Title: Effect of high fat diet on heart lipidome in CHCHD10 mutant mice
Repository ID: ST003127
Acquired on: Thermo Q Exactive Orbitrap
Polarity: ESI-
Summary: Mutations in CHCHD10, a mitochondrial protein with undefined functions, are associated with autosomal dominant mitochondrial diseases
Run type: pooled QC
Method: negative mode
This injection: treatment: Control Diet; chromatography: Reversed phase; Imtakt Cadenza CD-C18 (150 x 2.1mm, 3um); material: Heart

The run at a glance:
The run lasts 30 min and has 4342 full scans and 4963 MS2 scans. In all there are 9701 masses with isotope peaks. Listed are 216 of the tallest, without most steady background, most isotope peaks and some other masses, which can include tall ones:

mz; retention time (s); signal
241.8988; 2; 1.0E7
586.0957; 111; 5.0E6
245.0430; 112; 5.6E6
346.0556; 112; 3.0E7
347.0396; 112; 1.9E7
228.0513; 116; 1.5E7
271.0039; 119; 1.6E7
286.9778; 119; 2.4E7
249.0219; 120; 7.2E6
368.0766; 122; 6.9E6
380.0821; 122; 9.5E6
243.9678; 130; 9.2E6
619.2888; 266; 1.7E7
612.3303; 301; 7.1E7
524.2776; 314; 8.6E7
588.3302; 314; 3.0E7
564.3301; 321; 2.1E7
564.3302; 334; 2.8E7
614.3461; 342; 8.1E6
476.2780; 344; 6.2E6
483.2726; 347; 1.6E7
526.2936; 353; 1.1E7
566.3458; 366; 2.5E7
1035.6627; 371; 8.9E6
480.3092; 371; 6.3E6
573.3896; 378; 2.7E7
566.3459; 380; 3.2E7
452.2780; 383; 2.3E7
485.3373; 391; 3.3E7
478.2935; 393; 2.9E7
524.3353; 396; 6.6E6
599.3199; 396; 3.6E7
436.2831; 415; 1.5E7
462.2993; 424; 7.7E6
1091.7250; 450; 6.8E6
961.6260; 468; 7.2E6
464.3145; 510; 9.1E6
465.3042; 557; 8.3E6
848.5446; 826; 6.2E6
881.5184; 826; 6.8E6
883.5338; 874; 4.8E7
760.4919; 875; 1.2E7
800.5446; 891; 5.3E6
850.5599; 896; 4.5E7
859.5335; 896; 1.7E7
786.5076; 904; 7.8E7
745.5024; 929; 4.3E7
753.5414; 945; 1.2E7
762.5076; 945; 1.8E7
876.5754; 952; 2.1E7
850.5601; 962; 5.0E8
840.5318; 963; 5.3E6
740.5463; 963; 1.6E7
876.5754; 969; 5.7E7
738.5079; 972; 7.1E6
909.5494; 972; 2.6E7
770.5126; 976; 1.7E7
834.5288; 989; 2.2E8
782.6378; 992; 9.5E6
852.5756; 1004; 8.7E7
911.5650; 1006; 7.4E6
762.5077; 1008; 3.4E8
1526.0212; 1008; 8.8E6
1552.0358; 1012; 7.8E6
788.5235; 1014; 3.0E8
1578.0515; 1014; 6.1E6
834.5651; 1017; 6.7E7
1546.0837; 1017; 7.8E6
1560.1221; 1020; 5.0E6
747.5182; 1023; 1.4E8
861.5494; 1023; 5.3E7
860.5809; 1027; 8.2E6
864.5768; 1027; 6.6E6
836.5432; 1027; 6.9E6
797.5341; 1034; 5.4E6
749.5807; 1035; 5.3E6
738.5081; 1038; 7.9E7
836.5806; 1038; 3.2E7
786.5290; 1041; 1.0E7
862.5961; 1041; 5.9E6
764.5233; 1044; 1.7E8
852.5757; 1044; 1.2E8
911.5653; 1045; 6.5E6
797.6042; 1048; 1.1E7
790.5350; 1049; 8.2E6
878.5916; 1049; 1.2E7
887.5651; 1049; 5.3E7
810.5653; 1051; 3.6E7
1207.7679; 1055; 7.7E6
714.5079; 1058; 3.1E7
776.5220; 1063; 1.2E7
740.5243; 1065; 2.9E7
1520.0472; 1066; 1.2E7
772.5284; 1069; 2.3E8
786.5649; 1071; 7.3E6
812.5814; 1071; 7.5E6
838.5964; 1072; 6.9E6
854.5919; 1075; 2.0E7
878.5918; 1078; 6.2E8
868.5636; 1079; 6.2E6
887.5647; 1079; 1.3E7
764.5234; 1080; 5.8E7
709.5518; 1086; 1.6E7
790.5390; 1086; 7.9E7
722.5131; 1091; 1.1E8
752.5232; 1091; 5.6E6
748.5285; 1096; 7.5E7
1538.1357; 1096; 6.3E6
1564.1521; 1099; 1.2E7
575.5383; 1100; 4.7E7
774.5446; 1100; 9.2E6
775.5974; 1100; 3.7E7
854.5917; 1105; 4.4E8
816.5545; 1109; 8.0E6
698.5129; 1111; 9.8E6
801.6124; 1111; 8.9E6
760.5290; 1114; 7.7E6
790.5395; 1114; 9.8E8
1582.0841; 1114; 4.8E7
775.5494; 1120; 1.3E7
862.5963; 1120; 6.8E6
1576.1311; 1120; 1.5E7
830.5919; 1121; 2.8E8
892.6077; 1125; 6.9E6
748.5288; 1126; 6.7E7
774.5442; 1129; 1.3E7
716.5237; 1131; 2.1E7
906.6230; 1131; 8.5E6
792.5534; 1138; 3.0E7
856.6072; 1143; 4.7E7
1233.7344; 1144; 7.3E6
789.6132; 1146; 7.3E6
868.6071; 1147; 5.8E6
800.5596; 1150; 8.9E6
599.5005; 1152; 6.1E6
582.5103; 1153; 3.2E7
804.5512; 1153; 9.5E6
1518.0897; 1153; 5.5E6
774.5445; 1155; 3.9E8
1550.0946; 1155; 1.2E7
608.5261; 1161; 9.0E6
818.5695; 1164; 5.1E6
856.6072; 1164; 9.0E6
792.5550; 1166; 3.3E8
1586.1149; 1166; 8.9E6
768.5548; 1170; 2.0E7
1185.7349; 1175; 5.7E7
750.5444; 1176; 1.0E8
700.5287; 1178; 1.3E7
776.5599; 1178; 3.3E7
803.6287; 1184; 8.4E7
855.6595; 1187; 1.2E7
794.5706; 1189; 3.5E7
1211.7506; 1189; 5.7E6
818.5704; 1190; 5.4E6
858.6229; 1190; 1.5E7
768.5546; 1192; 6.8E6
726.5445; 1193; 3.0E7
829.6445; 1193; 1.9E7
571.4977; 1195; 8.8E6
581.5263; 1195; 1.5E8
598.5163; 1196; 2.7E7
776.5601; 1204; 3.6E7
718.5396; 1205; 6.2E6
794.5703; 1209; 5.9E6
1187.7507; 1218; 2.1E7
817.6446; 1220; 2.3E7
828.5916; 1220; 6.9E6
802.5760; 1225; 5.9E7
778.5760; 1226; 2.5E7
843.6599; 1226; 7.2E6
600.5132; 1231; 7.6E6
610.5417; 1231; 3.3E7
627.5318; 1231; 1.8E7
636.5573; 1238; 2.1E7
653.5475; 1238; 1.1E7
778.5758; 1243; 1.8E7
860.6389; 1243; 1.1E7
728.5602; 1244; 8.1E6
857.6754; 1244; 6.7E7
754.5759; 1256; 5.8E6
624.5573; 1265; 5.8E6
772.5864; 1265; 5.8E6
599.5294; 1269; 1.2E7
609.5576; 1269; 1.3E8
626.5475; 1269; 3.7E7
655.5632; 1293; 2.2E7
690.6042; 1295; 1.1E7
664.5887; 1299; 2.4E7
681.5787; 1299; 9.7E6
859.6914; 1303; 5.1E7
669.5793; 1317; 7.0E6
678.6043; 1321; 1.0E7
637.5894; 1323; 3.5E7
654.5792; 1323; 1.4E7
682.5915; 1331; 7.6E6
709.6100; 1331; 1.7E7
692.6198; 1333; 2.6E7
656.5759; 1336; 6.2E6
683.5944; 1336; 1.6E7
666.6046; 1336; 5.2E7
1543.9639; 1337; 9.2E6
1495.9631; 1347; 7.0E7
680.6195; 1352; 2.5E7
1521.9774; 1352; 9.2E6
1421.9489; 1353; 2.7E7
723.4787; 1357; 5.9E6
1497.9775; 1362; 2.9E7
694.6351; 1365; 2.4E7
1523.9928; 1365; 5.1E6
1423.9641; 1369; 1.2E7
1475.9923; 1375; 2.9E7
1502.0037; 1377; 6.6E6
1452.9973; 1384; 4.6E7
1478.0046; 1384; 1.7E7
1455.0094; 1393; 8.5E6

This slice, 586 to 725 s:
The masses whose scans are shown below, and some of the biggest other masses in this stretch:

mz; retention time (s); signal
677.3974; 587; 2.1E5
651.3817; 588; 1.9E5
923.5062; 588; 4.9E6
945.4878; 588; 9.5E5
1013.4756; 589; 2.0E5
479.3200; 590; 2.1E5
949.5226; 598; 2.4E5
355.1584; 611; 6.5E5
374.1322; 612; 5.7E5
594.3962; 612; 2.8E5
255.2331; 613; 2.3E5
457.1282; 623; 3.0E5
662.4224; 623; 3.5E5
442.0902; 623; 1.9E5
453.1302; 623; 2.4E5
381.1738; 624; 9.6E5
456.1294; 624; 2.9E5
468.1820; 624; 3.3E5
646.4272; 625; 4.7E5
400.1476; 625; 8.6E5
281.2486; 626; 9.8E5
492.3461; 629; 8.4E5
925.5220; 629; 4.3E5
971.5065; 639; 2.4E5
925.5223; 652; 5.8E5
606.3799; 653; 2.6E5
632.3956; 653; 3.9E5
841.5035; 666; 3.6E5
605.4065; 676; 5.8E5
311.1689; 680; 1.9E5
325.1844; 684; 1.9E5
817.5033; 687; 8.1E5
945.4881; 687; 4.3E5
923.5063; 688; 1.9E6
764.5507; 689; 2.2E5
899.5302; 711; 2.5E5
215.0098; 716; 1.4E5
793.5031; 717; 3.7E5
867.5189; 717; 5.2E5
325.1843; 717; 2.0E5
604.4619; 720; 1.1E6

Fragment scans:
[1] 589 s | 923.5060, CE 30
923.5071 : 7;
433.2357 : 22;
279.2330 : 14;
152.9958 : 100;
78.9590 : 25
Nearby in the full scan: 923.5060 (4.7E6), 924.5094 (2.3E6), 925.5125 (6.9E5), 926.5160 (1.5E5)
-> C45H82O15P2, [M-H]-: *OCC(O)COP(=O)(O)OCC(O)COP(=O)(O)OCC(O)CO* with * = 2 chains, 36:4 in total or an isomer (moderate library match).
Peak formulas, by exact mass: m/z 78.9590 O3P- | m/z 152.9958 C3H6O5P- | m/z 279.2330 C18H31O2- | m/z 433.2357 C21H38O7P- | m/z 923.5071 C45H81O15P2- (precursor)

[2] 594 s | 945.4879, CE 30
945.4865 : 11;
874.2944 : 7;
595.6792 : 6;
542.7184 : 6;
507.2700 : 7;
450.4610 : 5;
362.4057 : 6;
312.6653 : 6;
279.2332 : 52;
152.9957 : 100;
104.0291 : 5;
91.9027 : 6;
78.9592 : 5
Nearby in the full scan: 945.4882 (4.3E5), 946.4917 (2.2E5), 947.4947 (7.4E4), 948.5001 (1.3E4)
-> Appears at about the same time as scan 1, and together they fit one molecule, C45H82O15P2, as [M-H]- there and [M+Na-2H]- here. [M+Na-2H]- of C45H82O15P2: DLCL 36:4, CCCCCC=CC=CCCCCCCCCC(=O)OCC(O)COP(=O)(O)OCC(O)COP(=O)(O)OCC(O)COC(=O)CCCCCCCCC=CC=CCCCCC, or an isomer much like it. (p = 0.92). Likely class: Glycerophospholipids. This ion alone may not settle the call.
Peak formulas, by exact mass: m/z 78.9592 O3P- | m/z 279.2332 C18H31O2- | m/z 945.4865 C45H80NaO15P2- (precursor)

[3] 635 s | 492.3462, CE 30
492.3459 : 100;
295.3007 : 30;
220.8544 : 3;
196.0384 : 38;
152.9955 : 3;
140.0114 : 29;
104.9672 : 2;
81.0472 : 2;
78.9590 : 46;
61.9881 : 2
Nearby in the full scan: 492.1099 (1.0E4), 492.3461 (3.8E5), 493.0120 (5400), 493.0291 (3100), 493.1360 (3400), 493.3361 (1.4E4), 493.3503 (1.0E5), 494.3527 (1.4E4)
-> Ion formula C25H51NO6P-; adduct and structure open. (p = 1.00). Likely class: Glycerophospholipids.
Peak formulas, by exact mass: m/z 78.9590 O3P- | m/z 140.0114 C2H7NO4P- | m/z 152.9955 C3H6O5P- | m/z 196.0384 C5H11NO5P- | m/z 295.3007 C20H39O- | m/z 492.3459 C25H51NO6P- (precursor)

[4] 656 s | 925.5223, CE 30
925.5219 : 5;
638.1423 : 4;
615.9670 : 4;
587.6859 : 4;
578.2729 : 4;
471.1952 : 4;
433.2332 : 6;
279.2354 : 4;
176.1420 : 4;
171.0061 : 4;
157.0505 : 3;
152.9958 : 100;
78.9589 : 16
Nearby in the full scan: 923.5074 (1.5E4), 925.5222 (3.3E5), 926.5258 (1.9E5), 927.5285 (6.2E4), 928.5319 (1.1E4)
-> Likely formula C45H84O15P2 ([M-H]-, ion C45H83O15P2-). (p = 0.91). Likely class: Glycerophospholipids.
Peak formulas, by exact mass: m/z 78.9589 O3P- | m/z 152.9958 C3H6O5P- | m/z 171.0061 C3H8O6P- | m/z 925.5219 C45H83O15P2- (precursor)

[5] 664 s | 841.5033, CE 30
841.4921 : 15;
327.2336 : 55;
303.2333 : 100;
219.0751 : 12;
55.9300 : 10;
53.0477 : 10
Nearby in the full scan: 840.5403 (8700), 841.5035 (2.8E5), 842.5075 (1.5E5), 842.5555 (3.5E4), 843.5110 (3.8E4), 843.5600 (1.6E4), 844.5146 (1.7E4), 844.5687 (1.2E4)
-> Best ion formula, uncertain: C48H74O10P-.
Peak formulas, by exact mass: m/z 303.2333 C20H31O2- | m/z 327.2336 C22H31O2-

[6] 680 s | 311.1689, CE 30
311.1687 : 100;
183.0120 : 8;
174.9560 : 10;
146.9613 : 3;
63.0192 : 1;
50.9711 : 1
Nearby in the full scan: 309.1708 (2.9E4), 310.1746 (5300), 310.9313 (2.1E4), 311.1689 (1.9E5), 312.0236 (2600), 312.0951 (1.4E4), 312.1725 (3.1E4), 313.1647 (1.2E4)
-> Best ion formula, uncertain: C17H27O3S-.

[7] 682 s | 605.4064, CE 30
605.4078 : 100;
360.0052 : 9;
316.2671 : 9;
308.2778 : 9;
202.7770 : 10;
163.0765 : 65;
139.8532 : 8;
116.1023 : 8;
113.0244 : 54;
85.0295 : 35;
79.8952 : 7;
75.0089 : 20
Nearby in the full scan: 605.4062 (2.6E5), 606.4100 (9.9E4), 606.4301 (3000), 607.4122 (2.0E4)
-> Likely formula C35H58O8 ([M-H]-, ion C35H57O8-). (p = 0.93).
Candidates for C35H58O8 [M-H]-, with the chance of each: Cc1c(C)c2c(c(C)c1OC1OC(C(=O)O)C(O)C(O)C1O)CCC(C)(CCCC(C)CCCC(C)CCCC(C)C)O2 (in silico), p=0.18 | other, p=0.82
Peak formulas, by exact mass: m/z 75.0089 C2H3O3- | m/z 85.0295 C4H5O2- | m/z 113.0244 C5H5O3- | m/z 163.0765 C10H11O2- | m/z 605.4078 C35H57O8- (precursor)

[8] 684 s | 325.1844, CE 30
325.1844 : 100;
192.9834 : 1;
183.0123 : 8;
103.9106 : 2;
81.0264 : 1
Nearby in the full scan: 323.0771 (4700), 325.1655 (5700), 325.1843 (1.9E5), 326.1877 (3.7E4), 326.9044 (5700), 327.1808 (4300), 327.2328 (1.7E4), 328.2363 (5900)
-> Best ion formula, uncertain: C18H29O3S-. (p = 0.52). Likely class: Benzene and substituted derivatives.
Peak formulas, by exact mass: m/z 183.0123 C8H7O3S- | m/z 325.1844 C18H29O3S- (precursor)

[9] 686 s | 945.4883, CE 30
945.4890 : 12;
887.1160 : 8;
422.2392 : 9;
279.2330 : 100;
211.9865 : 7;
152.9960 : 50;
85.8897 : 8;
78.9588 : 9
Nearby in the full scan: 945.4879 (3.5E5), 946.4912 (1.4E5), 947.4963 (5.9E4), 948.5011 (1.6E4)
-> Likely formula C45H82O15P2 ([M+Na-2H]-, ion C45H80NaO15P2-). (p = 0.78). Likely class: Glycerophospholipids. This ion alone may not settle the call.
Peak formulas, by exact mass: m/z 78.9588 O3P- | m/z 279.2330 C18H31O2- | m/z 945.4890 C45H80NaO15P2- (precursor)

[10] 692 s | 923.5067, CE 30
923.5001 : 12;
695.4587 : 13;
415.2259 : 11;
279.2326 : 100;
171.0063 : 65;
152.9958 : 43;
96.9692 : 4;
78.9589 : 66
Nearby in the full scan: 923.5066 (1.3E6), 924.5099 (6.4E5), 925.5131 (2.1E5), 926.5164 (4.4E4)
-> Appears at about the same time as scan 9, and together they fit one molecule, C45H82O15P2, as [M+Na-2H]- there and [M-H]- here. So this ion is probably C45H81O15P2-.
Candidates for C45H82O15P2 [M-H]-, with the chance of each: CCCCCC=CCC=CCCCCCCCC(=O)OCC(COP(=O)(O)OCC(O)COP(=O)(O)OCC(O)CO)OC(=O)CCCCCCCC=CCC=CCCCCC (in silico), p=0.20 | CCCCCC=CCC=CCCCCCCCC(=O)OCC(O)COP(=O)(O)OCC(O)COP(=O)(O)OCC(O)COC(=O)CCCCCCCC=CCC=CCCCCC, p=0.09 | other, p=0.71
Peak formulas, by exact mass: m/z 78.9589 O3P- | m/z 152.9958 C3H6O5P- | m/z 171.0063 C3H8O6P- | m/z 279.2326 C18H31O2- | m/z 415.2259 C21H36O6P- | m/z 923.5001 C45H81O15P2- (precursor)

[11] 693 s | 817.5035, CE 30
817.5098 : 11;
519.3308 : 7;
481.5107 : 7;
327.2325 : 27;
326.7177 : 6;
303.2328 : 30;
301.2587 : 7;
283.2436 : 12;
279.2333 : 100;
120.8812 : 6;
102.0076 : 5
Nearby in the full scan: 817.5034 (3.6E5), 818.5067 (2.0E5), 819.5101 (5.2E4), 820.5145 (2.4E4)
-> Likely formula C46H75O10P ([M-H]-, ion C46H74O10P-). (p = 0.98). Likely class: Glycerophospholipids.
Peak formulas, by exact mass: m/z 279.2333 C18H31O2- | m/z 283.2436 C21H31- | m/z 303.2328 C20H31O2- | m/z 327.2325 C22H31O2- | m/z 519.3308 C23H52O10P- | m/z 817.5098 C46H74O10P- (precursor)

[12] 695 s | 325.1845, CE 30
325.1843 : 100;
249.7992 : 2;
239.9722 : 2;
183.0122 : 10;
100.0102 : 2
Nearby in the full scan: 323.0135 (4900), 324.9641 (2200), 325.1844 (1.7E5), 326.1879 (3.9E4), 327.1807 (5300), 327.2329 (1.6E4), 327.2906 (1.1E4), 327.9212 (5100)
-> Best ion formula, uncertain: C18H29O3S-. (p = 0.52). Likely class: Benzene and substituted derivatives.
Peak formulas, by exact mass: m/z 183.0122 C8H7O3S- | m/z 325.1843 C18H29O3S- (precursor)

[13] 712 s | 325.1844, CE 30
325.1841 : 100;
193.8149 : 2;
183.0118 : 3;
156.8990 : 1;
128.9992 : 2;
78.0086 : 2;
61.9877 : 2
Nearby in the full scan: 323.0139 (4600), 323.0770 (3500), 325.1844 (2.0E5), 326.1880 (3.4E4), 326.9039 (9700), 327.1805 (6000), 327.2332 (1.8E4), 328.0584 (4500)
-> Best ion formula, uncertain: C18H29O3S-.

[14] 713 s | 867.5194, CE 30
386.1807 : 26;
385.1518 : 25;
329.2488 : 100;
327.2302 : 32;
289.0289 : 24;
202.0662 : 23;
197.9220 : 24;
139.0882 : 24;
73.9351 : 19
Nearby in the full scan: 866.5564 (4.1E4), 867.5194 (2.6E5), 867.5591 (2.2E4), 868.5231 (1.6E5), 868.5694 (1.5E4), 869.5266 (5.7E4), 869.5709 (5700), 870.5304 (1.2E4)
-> Likely formula C50H77O10P ([M-H]-, ion C50H76O10P-). A better scan would help confirm this. (p = 0.75).
Peak formulas, by exact mass: m/z 327.2302 C15H36O5P- | m/z 329.2488 C22H33O2-

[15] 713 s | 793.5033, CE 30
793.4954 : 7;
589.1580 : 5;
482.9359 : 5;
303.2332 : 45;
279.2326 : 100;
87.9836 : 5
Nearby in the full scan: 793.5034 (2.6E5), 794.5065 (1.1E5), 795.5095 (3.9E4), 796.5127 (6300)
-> Likely formula C44H75O10P ([M-H]-, ion C44H74O10P-). (p = 0.90). Likely class: Glycerophospholipids.
Peak formulas, by exact mass: m/z 279.2326 C18H31O2- | m/z 303.2332 C20H31O2- | m/z 793.4954 C44H74O10P- (precursor)

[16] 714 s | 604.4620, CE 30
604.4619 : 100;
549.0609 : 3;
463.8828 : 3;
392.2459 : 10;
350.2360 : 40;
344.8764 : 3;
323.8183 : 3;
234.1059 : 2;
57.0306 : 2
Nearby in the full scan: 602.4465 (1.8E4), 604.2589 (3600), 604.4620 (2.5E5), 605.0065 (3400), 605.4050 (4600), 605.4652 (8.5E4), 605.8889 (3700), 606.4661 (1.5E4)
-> Formula candidates: C33H66NO6S- 0.08. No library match.

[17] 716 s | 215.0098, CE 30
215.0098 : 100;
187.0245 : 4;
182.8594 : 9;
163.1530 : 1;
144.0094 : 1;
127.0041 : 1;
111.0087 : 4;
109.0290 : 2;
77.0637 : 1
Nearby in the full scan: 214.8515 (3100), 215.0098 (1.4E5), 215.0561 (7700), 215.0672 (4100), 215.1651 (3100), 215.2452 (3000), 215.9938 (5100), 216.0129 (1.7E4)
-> Best ion formula, uncertain: C10H3N2O4-.

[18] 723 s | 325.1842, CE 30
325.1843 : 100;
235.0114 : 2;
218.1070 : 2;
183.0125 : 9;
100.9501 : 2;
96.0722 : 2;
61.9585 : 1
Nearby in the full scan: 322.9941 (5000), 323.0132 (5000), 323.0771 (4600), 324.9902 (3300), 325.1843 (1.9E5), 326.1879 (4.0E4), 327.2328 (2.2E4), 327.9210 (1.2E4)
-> Likely formula C18H30O3S ([M-H]-, ion C18H29O3S-). (p = 0.82). Likely class: Benzene and substituted derivatives.
Peak formulas, by exact mass: m/z 183.0125 C8H7O3S- | m/z 325.1843 C18H29O3S- (precursor)

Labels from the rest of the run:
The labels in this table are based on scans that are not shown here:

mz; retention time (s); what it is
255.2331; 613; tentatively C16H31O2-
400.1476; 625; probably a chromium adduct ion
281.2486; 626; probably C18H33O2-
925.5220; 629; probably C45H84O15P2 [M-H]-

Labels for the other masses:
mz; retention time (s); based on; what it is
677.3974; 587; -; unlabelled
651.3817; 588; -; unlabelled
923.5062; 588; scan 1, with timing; probably [M-H]- of the molecule that gives 945.4878 (likely DLCL 36:4 or an isomer)
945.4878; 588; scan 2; likely DLCL 36:4 or an isomer, C45H82O15P2 [M+Na-2H]-
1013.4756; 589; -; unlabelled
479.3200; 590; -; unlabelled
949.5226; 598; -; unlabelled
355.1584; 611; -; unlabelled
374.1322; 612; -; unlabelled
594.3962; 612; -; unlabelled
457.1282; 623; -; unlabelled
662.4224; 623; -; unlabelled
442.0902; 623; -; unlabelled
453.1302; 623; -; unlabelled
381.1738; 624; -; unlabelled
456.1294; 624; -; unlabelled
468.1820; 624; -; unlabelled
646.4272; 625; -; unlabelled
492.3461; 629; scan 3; C25H51NO6P-
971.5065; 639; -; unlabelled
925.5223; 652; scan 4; probably C45H84O15P2 [M-H]-
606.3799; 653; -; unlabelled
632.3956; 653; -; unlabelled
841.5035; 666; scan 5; tentatively C48H74O10P-
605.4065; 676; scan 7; probably C35H58O8 [M-H]-
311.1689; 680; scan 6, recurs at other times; tentatively C17H27O3S- (perhaps background, or a peak's tail)
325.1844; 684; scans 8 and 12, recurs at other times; tentatively C18H29O3S- (perhaps background, or a peak's tail)
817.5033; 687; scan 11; probably C46H75O10P [M-H]-
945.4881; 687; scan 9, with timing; probably [M+Na-2H]- of the molecule that gives 923.5063 (C45H82O15P2)
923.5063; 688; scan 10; probably C45H82O15P2 [M-H]-
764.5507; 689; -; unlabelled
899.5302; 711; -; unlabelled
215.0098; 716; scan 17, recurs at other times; tentatively C10H3N2O4- (perhaps background, or a peak's tail)
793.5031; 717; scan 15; probably C44H75O10P [M-H]-
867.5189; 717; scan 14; probably C50H77O10P [M-H]-
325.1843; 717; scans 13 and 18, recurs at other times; probably C18H30O3S [M-H]- (perhaps background, or a peak's tail)
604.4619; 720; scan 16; unlabelled

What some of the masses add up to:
- At 588 s, 2 masses probably come from one molecule, likely DLCL 36:4 or an isomer (C45H82O15P2): 945.4878 [M+Na-2H]- and 923.5062 [M-H]-.
- At 688 s, 2 masses probably come from one molecule, C45H82O15P2: 923.5063 [M-H]- and 945.4881 [M+Na-2H]-.